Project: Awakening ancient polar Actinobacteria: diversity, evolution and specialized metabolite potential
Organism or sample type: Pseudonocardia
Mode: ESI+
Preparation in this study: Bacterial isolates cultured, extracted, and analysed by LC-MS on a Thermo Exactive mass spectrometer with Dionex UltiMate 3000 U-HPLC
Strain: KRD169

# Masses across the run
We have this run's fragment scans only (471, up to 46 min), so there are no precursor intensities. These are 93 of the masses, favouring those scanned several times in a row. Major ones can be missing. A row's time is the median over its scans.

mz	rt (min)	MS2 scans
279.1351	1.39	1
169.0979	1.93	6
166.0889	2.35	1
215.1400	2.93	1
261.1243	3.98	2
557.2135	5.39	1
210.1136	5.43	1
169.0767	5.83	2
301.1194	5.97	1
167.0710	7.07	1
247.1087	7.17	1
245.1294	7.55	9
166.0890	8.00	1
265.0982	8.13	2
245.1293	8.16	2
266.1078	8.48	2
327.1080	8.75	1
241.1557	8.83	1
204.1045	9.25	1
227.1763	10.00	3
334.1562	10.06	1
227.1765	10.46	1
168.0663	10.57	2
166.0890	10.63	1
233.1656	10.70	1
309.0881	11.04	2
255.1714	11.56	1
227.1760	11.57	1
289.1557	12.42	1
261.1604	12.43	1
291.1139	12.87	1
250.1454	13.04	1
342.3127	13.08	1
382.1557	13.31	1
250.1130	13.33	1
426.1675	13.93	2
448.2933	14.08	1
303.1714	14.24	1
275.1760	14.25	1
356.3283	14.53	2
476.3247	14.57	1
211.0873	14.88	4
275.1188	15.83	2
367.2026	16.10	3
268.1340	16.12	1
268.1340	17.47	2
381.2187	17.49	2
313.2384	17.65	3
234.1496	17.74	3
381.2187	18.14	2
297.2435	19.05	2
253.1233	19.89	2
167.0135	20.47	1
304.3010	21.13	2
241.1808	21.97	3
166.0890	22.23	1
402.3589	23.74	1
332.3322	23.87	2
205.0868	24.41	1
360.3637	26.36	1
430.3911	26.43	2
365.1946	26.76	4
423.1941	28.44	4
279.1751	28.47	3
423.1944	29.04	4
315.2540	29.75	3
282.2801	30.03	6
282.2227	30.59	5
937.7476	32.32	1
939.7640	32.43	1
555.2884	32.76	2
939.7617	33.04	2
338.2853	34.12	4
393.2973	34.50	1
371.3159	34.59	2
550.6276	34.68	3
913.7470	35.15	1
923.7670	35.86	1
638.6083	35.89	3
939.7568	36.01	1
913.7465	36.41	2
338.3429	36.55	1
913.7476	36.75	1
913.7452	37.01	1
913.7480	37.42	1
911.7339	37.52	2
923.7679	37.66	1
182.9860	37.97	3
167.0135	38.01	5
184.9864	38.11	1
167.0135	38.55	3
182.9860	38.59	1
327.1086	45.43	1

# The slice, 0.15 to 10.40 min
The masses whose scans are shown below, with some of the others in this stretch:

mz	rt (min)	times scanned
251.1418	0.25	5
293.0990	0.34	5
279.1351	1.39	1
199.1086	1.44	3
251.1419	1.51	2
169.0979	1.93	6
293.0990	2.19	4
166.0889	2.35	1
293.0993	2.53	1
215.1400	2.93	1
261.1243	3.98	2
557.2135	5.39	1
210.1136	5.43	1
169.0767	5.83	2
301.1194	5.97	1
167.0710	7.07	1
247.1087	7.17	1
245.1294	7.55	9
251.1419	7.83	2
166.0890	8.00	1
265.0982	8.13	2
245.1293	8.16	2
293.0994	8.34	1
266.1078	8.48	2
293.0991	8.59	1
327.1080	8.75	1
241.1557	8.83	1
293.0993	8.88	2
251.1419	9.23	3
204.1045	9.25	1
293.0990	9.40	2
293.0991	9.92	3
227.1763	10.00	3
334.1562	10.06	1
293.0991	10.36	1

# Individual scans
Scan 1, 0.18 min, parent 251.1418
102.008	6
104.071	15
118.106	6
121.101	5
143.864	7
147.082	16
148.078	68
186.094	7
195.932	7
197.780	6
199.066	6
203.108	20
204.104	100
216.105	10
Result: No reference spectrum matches. No confident formula. Neutral losses: H2O + NH3 to 216.105. By mass alone: 121.101 C9H13+, 104.071 C4H10NO2+.

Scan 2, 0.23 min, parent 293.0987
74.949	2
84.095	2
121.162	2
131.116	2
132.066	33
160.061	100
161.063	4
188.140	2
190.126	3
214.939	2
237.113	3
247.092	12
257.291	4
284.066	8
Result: Tentative composition C10H17N2O8+. The call may need more than this one scan. Estimated probability 0.61.
Chance of each structure for C10H16N2O8 [M+H]+:
EDTA, O=C(O)CN(CCN(CC(=O)O)CC(=O)O)CC(=O)O: 0.42
something else: 0.58
Fragment ions:
247.092 C9H15N2O6+ (loss of CH2O2)
160.061 C6H10NO4+
132.066 C5H10NO3+

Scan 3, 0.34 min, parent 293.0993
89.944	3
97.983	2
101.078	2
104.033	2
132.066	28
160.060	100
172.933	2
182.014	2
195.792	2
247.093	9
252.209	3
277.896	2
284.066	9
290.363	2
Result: Tentative composition C10H17N2O8+. The call may need more than this one scan. Estimated probability 0.70.
Chance of each structure for C10H16N2O8 [M+H]+:
EDTA, O=C(O)CN(CCN(CC(=O)O)CC(=O)O)CC(=O)O: 0.48
something else: 0.52
Fragment ions:
247.093 C9H15N2O6+ (loss of CH2O2)
160.060 C6H10NO4+
132.066 C5H10NO3+

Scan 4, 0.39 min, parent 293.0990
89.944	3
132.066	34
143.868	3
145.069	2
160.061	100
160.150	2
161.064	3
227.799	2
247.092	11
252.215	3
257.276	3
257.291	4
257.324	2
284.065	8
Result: Tentative composition C10H17N2O8+. The call may need more than this one scan. Estimated probability 0.71.
Chance of each structure for C10H16N2O8 [M+H]+:
EDTA, O=C(O)CN(CCN(CC(=O)O)CC(=O)O)CC(=O)O: 0.48
something else: 0.52
Fragment ions:
247.092 C9H15N2O6+ (loss of CH2O2)
160.061 C6H10NO4+
132.066 C5H10NO3+

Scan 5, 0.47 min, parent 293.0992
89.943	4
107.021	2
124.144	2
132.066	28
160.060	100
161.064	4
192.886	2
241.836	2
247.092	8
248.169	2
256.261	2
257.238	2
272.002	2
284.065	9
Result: Tentative composition C10H17N2O8+. The call may need more than this one scan. Estimated probability 0.69.
Chance of each structure for C10H16N2O8 [M+H]+:
EDTA, O=C(O)CN(CCN(CC(=O)O)CC(=O)O)CC(=O)O: 0.48
something else: 0.52
Fragment ions:
247.092 C9H15N2O6+ (loss of CH2O2)
160.060 C6H10NO4+
132.066 C5H10NO3+

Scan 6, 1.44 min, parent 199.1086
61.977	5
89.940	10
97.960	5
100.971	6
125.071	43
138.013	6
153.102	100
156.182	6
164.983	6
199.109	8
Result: Likely formula C9H14N2O3 ([M+H]+, ion C9H15N2O3+). Estimated probability 0.90.
Fragment ions:
199.109 C9H15N2O3+ (precursor)
153.102 C8H13N2O+ (loss of CH2O2)
125.071 C6H9N2O+ (loss of C3H6O2)

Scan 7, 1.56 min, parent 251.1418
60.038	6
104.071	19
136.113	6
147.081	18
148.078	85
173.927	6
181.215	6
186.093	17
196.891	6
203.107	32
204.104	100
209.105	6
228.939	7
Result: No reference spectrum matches. No confident formula. By mass alone: 104.071 C4H10NO2+.

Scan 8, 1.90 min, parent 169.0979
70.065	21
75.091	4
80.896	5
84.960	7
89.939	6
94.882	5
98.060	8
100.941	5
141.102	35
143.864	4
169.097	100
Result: Tentatively Cyclo(-Ala-Pro), CC1N=C(O)C2CCCN2C1=O (C8H12N2O2, [M+H]+). Estimated probability 0.62. Likely class: Carboxylic acids and derivatives. This scan alone may not settle the call.
Chance of each structure for C8H12N2O2 [M+H]+:
Cyclo(-Ala-Pro), CC1N=C(O)C2CCCN2C1=O: 0.62
CC1C(=O)NC(=O)C2CCCN12: 0.03
something else: 0.35
Fragment ions:
169.097 C8H13N2O2+ (precursor)
141.102 C7H13N2O+ (loss of CO)
98.060 C5H8NO+ (loss of C3H5NO)
70.065 C4H8N+ (loss of C4H5NO2)

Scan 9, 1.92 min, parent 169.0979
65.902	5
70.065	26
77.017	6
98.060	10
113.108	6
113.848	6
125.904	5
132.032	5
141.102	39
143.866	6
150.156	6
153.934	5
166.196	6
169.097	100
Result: Likely formula C8H12N2O2 ([M+H]+, ion C8H13N2O2+). This scan alone may not settle the call. Estimated probability 0.82.
Chance of each structure for C8H12N2O2 [M+H]+:
Cyclo(-Ala-Pro), CC1N=C(O)C2CCCN2C1=O: 0.42
something else: 0.58
Fragment ions:
169.097 C8H13N2O2+ (precursor)
141.102 C7H13N2O+ (loss of CO)
113.108 C6H13N2+ (loss of C2O2)
98.060 C5H8NO+ (loss of C3H5NO)
70.065 C4H8N+ (loss of C4H5NO2)

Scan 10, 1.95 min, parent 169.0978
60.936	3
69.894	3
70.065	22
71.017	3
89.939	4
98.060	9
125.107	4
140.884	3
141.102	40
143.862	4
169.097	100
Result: Tentatively Cyclo(-Ala-Pro), CC1N=C(O)C2CCCN2C1=O (C8H12N2O2, [M+H]+). Estimated probability 0.66. Likely class: Carboxylic acids and derivatives.
Chance of each structure for C8H12N2O2 [M+H]+:
Cyclo(-Ala-Pro), CC1N=C(O)C2CCCN2C1=O: 0.66
CC1C(=O)NC(=O)C2CCCN12: 0.03
something else: 0.31
Fragment ions:
169.097 C8H13N2O2+ (precursor)
141.102 C7H13N2O+ (loss of CO)
125.107 C7H13N2+ (loss of CO2)
98.060 C5H8NO+ (loss of C3H5NO)
70.065 C4H8N+ (loss of C4H5NO2)

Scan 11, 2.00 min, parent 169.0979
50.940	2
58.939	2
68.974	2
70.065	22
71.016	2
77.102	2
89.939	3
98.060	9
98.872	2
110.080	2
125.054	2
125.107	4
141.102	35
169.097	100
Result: Tentatively Cyclo(-Ala-Pro), CC1N=C(O)C2CCCN2C1=O (C8H12N2O2, [M+H]+). Estimated probability 0.65. Likely class: Carboxylic acids and derivatives.
Chance of each structure for C8H12N2O2 [M+H]+:
Cyclo(-Ala-Pro), CC1N=C(O)C2CCCN2C1=O: 0.65
CC1C(=O)NC(=O)C2CCCN12: 0.03
something else: 0.32
Fragment ions:
169.097 C8H13N2O2+ (precursor)
141.102 C7H13N2O+ (loss of CO)
125.107 C7H13N2+ (loss of CO2)
98.060 C5H8NO+ (loss of C3H5NO)
70.065 C4H8N+ (loss of C4H5NO2)

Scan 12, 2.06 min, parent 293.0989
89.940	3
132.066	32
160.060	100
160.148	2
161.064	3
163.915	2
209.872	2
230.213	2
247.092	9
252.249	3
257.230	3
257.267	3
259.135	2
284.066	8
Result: [M+H]+ of C10H16N2O8; probably EDTA, O=C(O)CN(CCN(CC(=O)O)CC(=O)O)CC(=O)O or a near isomer. Estimated probability 0.84. Likely class: Carboxylic acids and derivatives.
Chance of each structure for C10H16N2O8 [M+H]+:
EDTA, O=C(O)CN(CCN(CC(=O)O)CC(=O)O)CC(=O)O: 0.46
something else: 0.54
Fragment ions:
160.060 C6H10NO4+
132.066 C5H10NO3+

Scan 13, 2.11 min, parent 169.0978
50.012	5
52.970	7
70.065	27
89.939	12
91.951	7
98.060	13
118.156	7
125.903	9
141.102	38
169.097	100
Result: Tentatively Cyclo(-Ala-Pro), CC1N=C(O)C2CCCN2C1=O (C8H12N2O2, [M+H]+). Estimated probability 0.62. Likely class: Carboxylic acids and derivatives. This scan alone may not settle the call.
Chance of each structure for C8H12N2O2 [M+H]+:
Cyclo(-Ala-Pro), CC1N=C(O)C2CCCN2C1=O: 0.62
CC1C(=O)NC(=O)C2CCCN12: 0.03
something else: 0.35
Fragment ions:
169.097 C8H13N2O2+ (precursor)
141.102 C7H13N2O+ (loss of CO)
98.060 C5H8NO+ (loss of C3H5NO)
70.065 C4H8N+ (loss of C4H5NO2)

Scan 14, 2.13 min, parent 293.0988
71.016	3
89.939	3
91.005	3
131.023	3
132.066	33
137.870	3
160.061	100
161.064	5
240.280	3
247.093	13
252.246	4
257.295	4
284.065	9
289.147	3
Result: Tentative composition C10H17N2O8+. The call may need more than this one scan. Estimated probability 0.64.
Chance of each structure for C10H16N2O8 [M+H]+:
EDTA, O=C(O)CN(CCN(CC(=O)O)CC(=O)O)CC(=O)O: 0.42
something else: 0.58
Fragment ions:
247.093 C9H15N2O6+ (loss of CH2O2)
160.061 C6H10NO4+
132.066 C5H10NO3+

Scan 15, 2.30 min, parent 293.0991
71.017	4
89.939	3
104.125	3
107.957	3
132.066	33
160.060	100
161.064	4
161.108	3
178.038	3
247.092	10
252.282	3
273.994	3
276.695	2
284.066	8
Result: [M+H]+ of C10H16N2O8; probably EDTA, O=C(O)CN(CCN(CC(=O)O)CC(=O)O)CC(=O)O or a near isomer. Estimated probability 0.83. Likely class: Carboxylic acids and derivatives.
Chance of each structure for C10H16N2O8 [M+H]+:
EDTA, O=C(O)CN(CCN(CC(=O)O)CC(=O)O)CC(=O)O: 0.46
something else: 0.54
Fragment ions:
247.092 C9H15N2O6+ (loss of CH2O2)
160.060 C6H10NO4+
132.066 C5H10NO3+

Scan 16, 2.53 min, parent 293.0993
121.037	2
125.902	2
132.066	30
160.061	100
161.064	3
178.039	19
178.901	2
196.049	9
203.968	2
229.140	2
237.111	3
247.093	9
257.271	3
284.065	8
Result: Tentative composition C10H17N2O8+. The call may need more than this one scan. Estimated probability 0.58.
Chance of each structure for C10H16N2O8 [M+H]+:
EDTA, O=C(O)CN(CCN(CC(=O)O)CC(=O)O)CC(=O)O: 0.42
something else: 0.58
Fragment ions:
247.093 C9H15N2O6+ (loss of CH2O2)
160.061 C6H10NO4+
132.066 C5H10NO3+

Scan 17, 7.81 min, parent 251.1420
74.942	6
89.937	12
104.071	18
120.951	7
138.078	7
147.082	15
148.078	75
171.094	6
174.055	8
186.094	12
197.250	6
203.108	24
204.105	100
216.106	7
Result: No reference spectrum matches. No confident formula. By mass alone: 104.071 C4H10NO2+.

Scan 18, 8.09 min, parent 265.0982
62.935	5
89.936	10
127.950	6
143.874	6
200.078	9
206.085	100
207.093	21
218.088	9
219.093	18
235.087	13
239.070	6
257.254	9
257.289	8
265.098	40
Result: Likely formula C16H12N2O2 ([M+H]+, ion C16H13N2O2+). This scan alone may not settle the call. Estimated probability 0.84.
Fragment ions:
265.098 C16H13N2O2+ (precursor)
235.087 C15H11N2O+ (loss of CH2O)
219.093 C15H11N2+ (loss of CH2O2)
206.085 C14H10N2+•

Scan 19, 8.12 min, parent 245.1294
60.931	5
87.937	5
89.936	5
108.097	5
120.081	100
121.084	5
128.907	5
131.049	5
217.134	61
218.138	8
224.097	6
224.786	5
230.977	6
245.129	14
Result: The ion is C14H17N2O2+. This scan alone may not settle the call. Estimated probability 0.97.
Fragment ions:
245.129 C14H17N2O2+ (precursor)
217.134 C13H17N2O+ (loss of CO)
131.049 C9H7O+
120.081 C8H10N+

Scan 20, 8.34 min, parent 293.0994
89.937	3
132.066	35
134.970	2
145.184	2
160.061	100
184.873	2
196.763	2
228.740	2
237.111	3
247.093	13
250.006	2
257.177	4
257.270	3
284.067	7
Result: Tentative composition C10H17N2O8+. The call may need more than this one scan. Estimated probability 0.61.
Chance of each structure for C10H16N2O8 [M+H]+:
EDTA, O=C(O)CN(CCN(CC(=O)O)CC(=O)O)CC(=O)O: 0.42
something else: 0.58
Fragment ions:
247.093 C9H15N2O6+ (loss of CH2O2)
160.061 C6H10NO4+
132.066 C5H10NO3+

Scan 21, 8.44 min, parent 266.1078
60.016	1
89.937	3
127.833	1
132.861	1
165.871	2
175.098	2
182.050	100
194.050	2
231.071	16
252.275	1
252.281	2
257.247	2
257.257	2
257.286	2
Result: [M+H]+ of C11H15N5OS, probably CSc1nc(NCC=C(C)CO)c2[nH]cnc2n1. Estimated probability 0.77. Likely class: Imidazopyrimidines.
Chance of each structure for C11H15N5OS [M+H]+:
CSc1nc(NCC=C(C)CO)c2[nH]cnc2n1: 0.77
something else: 0.23
Fragment ions:
231.071 C11H11N4S+ (loss of H2O + NH3)
182.050 C6H8N5S+ (piece *Nc1nc(SC)nc2nc[nH]c12)

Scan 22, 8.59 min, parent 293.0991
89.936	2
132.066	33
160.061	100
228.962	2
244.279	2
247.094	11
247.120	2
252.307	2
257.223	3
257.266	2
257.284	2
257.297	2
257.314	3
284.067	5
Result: Tentative composition C10H17N2O8+. The call may need more than this one scan. Estimated probability 0.64.
Chance of each structure for C10H16N2O8 [M+H]+:
EDTA, O=C(O)CN(CCN(CC(=O)O)CC(=O)O)CC(=O)O: 0.42
something else: 0.58
Fragment ions:
247.094 C9H15N2O6+ (loss of CH2O2)
160.061 C6H10NO4+
132.066 C5H10NO3+

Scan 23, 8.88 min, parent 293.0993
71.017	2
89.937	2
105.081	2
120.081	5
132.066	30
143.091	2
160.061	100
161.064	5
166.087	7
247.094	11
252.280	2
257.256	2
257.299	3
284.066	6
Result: [M+H]+ of C10H16N2O8; probably EDTA, O=C(O)CN(CCN(CC(=O)O)CC(=O)O)CC(=O)O or a near isomer. Estimated probability 0.83. Likely class: Carboxylic acids and derivatives.
Chance of each structure for C10H16N2O8 [M+H]+:
EDTA, O=C(O)CN(CCN(CC(=O)O)CC(=O)O)CC(=O)O: 0.46
something else: 0.54
Fragment ions:
247.094 C9H15N2O6+ (loss of CH2O2)
166.087 C9H12NO2+
160.061 C6H10NO4+
132.066 C5H10NO3+
120.081 C8H10N+

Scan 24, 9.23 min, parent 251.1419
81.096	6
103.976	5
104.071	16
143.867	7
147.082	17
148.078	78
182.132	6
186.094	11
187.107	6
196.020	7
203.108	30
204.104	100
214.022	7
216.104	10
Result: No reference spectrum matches. No confident formula. Neutral losses: H2O + NH3 to 216.104. By mass alone: 104.071 C4H10NO2+.

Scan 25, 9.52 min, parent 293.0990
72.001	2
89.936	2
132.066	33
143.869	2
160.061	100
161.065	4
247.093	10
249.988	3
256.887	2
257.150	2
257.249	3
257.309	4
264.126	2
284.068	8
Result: Tentative composition C10H17N2O8+. The call may need more than this one scan. Estimated probability 0.67.
Chance of each structure for C10H16N2O8 [M+H]+:
EDTA, O=C(O)CN(CCN(CC(=O)O)CC(=O)O)CC(=O)O: 0.48
something else: 0.52
Fragment ions:
247.093 C9H15N2O6+ (loss of CH2O2)
160.061 C6H10NO4+
132.066 C5H10NO3+

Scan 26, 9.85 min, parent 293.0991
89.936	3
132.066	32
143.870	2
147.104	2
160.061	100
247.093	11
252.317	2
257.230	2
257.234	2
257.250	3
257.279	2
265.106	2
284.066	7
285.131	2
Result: Tentative composition C10H17N2O8+. The call may need more than this one scan. Estimated probability 0.68.
Chance of each structure for C10H16N2O8 [M+H]+:
EDTA, O=C(O)CN(CCN(CC(=O)O)CC(=O)O)CC(=O)O: 0.48
something else: 0.52
Fragment ions:
247.093 C9H15N2O6+ (loss of CH2O2)
160.061 C6H10NO4+
132.066 C5H10NO3+

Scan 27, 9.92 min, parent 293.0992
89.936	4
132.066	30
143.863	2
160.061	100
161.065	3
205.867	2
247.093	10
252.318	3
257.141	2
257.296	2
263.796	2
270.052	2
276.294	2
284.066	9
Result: Tentative composition C10H17N2O8+. The call may need more than this one scan. Estimated probability 0.65.
Chance of each structure for C10H16N2O8 [M+H]+:
EDTA, O=C(O)CN(CCN(CC(=O)O)CC(=O)O)CC(=O)O: 0.42
something else: 0.58
Fragment ions:
247.093 C9H15N2O6+ (loss of CH2O2)
160.061 C6H10NO4+
132.066 C5H10NO3+

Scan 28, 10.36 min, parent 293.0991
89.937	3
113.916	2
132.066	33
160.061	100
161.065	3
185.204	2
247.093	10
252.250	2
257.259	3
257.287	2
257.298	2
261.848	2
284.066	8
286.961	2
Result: Tentative composition C10H17N2O8+. The call may need more than this one scan. Estimated probability 0.68.
Chance of each structure for C10H16N2O8 [M+H]+:
EDTA, O=C(O)CN(CCN(CC(=O)O)CC(=O)O)CC(=O)O: 0.48
something else: 0.52
Fragment ions:
247.093 C9H15N2O6+ (loss of CH2O2)
160.061 C6H10NO4+
132.066 C5H10NO3+

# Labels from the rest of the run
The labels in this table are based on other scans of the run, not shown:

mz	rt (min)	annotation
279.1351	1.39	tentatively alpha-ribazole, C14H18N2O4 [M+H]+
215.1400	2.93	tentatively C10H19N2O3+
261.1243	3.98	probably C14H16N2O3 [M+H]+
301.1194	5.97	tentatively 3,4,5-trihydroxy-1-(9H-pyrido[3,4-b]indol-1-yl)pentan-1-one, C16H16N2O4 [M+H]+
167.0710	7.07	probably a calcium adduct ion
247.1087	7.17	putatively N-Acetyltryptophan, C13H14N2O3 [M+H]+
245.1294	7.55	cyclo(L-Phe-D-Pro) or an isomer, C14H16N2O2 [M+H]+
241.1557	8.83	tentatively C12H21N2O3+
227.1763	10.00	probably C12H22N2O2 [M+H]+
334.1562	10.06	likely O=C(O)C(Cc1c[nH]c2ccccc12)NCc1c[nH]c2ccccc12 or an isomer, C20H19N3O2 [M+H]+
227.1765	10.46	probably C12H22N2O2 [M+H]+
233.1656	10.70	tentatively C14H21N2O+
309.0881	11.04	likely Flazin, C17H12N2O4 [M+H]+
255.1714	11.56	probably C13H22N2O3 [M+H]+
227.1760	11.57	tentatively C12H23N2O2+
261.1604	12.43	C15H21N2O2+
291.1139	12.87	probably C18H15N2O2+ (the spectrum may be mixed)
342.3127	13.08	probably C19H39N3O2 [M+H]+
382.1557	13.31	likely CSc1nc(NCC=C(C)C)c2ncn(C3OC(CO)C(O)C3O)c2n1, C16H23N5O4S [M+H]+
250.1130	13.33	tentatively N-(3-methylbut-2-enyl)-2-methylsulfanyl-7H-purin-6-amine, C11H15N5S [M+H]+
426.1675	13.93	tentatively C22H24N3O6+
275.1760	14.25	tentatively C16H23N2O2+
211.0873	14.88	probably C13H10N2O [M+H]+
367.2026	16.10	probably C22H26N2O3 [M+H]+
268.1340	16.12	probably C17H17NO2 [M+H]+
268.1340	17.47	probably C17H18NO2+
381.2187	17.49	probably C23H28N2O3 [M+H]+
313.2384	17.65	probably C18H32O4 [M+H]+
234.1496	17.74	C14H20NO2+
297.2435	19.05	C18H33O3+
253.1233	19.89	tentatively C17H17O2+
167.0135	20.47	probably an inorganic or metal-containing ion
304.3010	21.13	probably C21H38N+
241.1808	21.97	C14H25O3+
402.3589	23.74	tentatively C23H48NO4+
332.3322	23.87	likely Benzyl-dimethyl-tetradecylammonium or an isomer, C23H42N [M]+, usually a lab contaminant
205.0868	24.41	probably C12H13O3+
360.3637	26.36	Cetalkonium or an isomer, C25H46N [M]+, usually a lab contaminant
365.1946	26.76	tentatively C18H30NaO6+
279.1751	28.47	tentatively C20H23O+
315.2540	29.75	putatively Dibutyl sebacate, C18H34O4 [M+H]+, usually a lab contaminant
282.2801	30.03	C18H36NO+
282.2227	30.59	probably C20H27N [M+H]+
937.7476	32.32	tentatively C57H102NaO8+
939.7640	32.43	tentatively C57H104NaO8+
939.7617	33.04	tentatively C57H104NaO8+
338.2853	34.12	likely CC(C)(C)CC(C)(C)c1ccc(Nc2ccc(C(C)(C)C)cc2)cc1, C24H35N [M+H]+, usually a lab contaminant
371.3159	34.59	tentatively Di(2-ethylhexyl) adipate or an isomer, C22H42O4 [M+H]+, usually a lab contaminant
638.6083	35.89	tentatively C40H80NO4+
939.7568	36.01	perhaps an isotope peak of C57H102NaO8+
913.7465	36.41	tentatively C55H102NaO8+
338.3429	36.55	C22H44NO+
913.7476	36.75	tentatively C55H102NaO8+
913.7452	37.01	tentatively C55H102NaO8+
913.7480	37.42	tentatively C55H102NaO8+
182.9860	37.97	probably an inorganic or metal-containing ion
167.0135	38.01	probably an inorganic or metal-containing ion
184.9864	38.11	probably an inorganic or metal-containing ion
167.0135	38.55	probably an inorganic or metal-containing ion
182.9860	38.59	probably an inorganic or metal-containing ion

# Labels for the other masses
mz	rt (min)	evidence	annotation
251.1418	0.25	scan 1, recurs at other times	unknown (perhaps background, or a peak's tail)
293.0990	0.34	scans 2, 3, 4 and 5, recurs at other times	tentatively C10H17N2O8+ (perhaps background, or a peak's tail)
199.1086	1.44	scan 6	probably C9H14N2O3 [M+H]+
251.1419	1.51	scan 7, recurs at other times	unknown (perhaps background, or a peak's tail)
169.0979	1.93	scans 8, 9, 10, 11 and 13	tentatively Cyclo(-Ala-Pro), C8H12N2O2 [M+H]+
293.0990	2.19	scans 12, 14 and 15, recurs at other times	likely EDTA or an isomer, C10H16N2O8 [M+H]+, usually a lab contaminant (perhaps background, or a peak's tail)
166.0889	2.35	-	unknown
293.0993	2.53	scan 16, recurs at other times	tentatively C10H17N2O8+ (perhaps background, or a peak's tail)
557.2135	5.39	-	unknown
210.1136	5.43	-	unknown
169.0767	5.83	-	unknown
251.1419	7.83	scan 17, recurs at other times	unknown (perhaps background, or a peak's tail)
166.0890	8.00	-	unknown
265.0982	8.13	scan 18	probably C16H12N2O2 [M+H]+
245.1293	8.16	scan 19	probably C14H17N2O2+
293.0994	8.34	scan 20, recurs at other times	tentatively C10H17N2O8+ (perhaps background, or a peak's tail)
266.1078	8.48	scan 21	likely CSc1nc(NCC=C(C)CO)c2[nH]cnc2n1, C11H15N5OS [M+H]+
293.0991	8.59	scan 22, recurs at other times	tentatively C10H17N2O8+ (perhaps background, or a peak's tail)
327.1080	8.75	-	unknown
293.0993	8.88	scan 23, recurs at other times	likely EDTA or an isomer, C10H16N2O8 [M+H]+, usually a lab contaminant (perhaps background, or a peak's tail)
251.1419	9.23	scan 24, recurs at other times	unknown (perhaps background, or a peak's tail)
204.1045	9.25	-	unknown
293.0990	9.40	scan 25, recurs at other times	tentatively C10H17N2O8+ (perhaps background, or a peak's tail)
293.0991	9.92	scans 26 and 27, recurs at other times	tentatively C10H17N2O8+ (perhaps background, or a peak's tail)
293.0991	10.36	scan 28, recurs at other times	tentatively C10H17N2O8+ (perhaps background, or a peak's tail)
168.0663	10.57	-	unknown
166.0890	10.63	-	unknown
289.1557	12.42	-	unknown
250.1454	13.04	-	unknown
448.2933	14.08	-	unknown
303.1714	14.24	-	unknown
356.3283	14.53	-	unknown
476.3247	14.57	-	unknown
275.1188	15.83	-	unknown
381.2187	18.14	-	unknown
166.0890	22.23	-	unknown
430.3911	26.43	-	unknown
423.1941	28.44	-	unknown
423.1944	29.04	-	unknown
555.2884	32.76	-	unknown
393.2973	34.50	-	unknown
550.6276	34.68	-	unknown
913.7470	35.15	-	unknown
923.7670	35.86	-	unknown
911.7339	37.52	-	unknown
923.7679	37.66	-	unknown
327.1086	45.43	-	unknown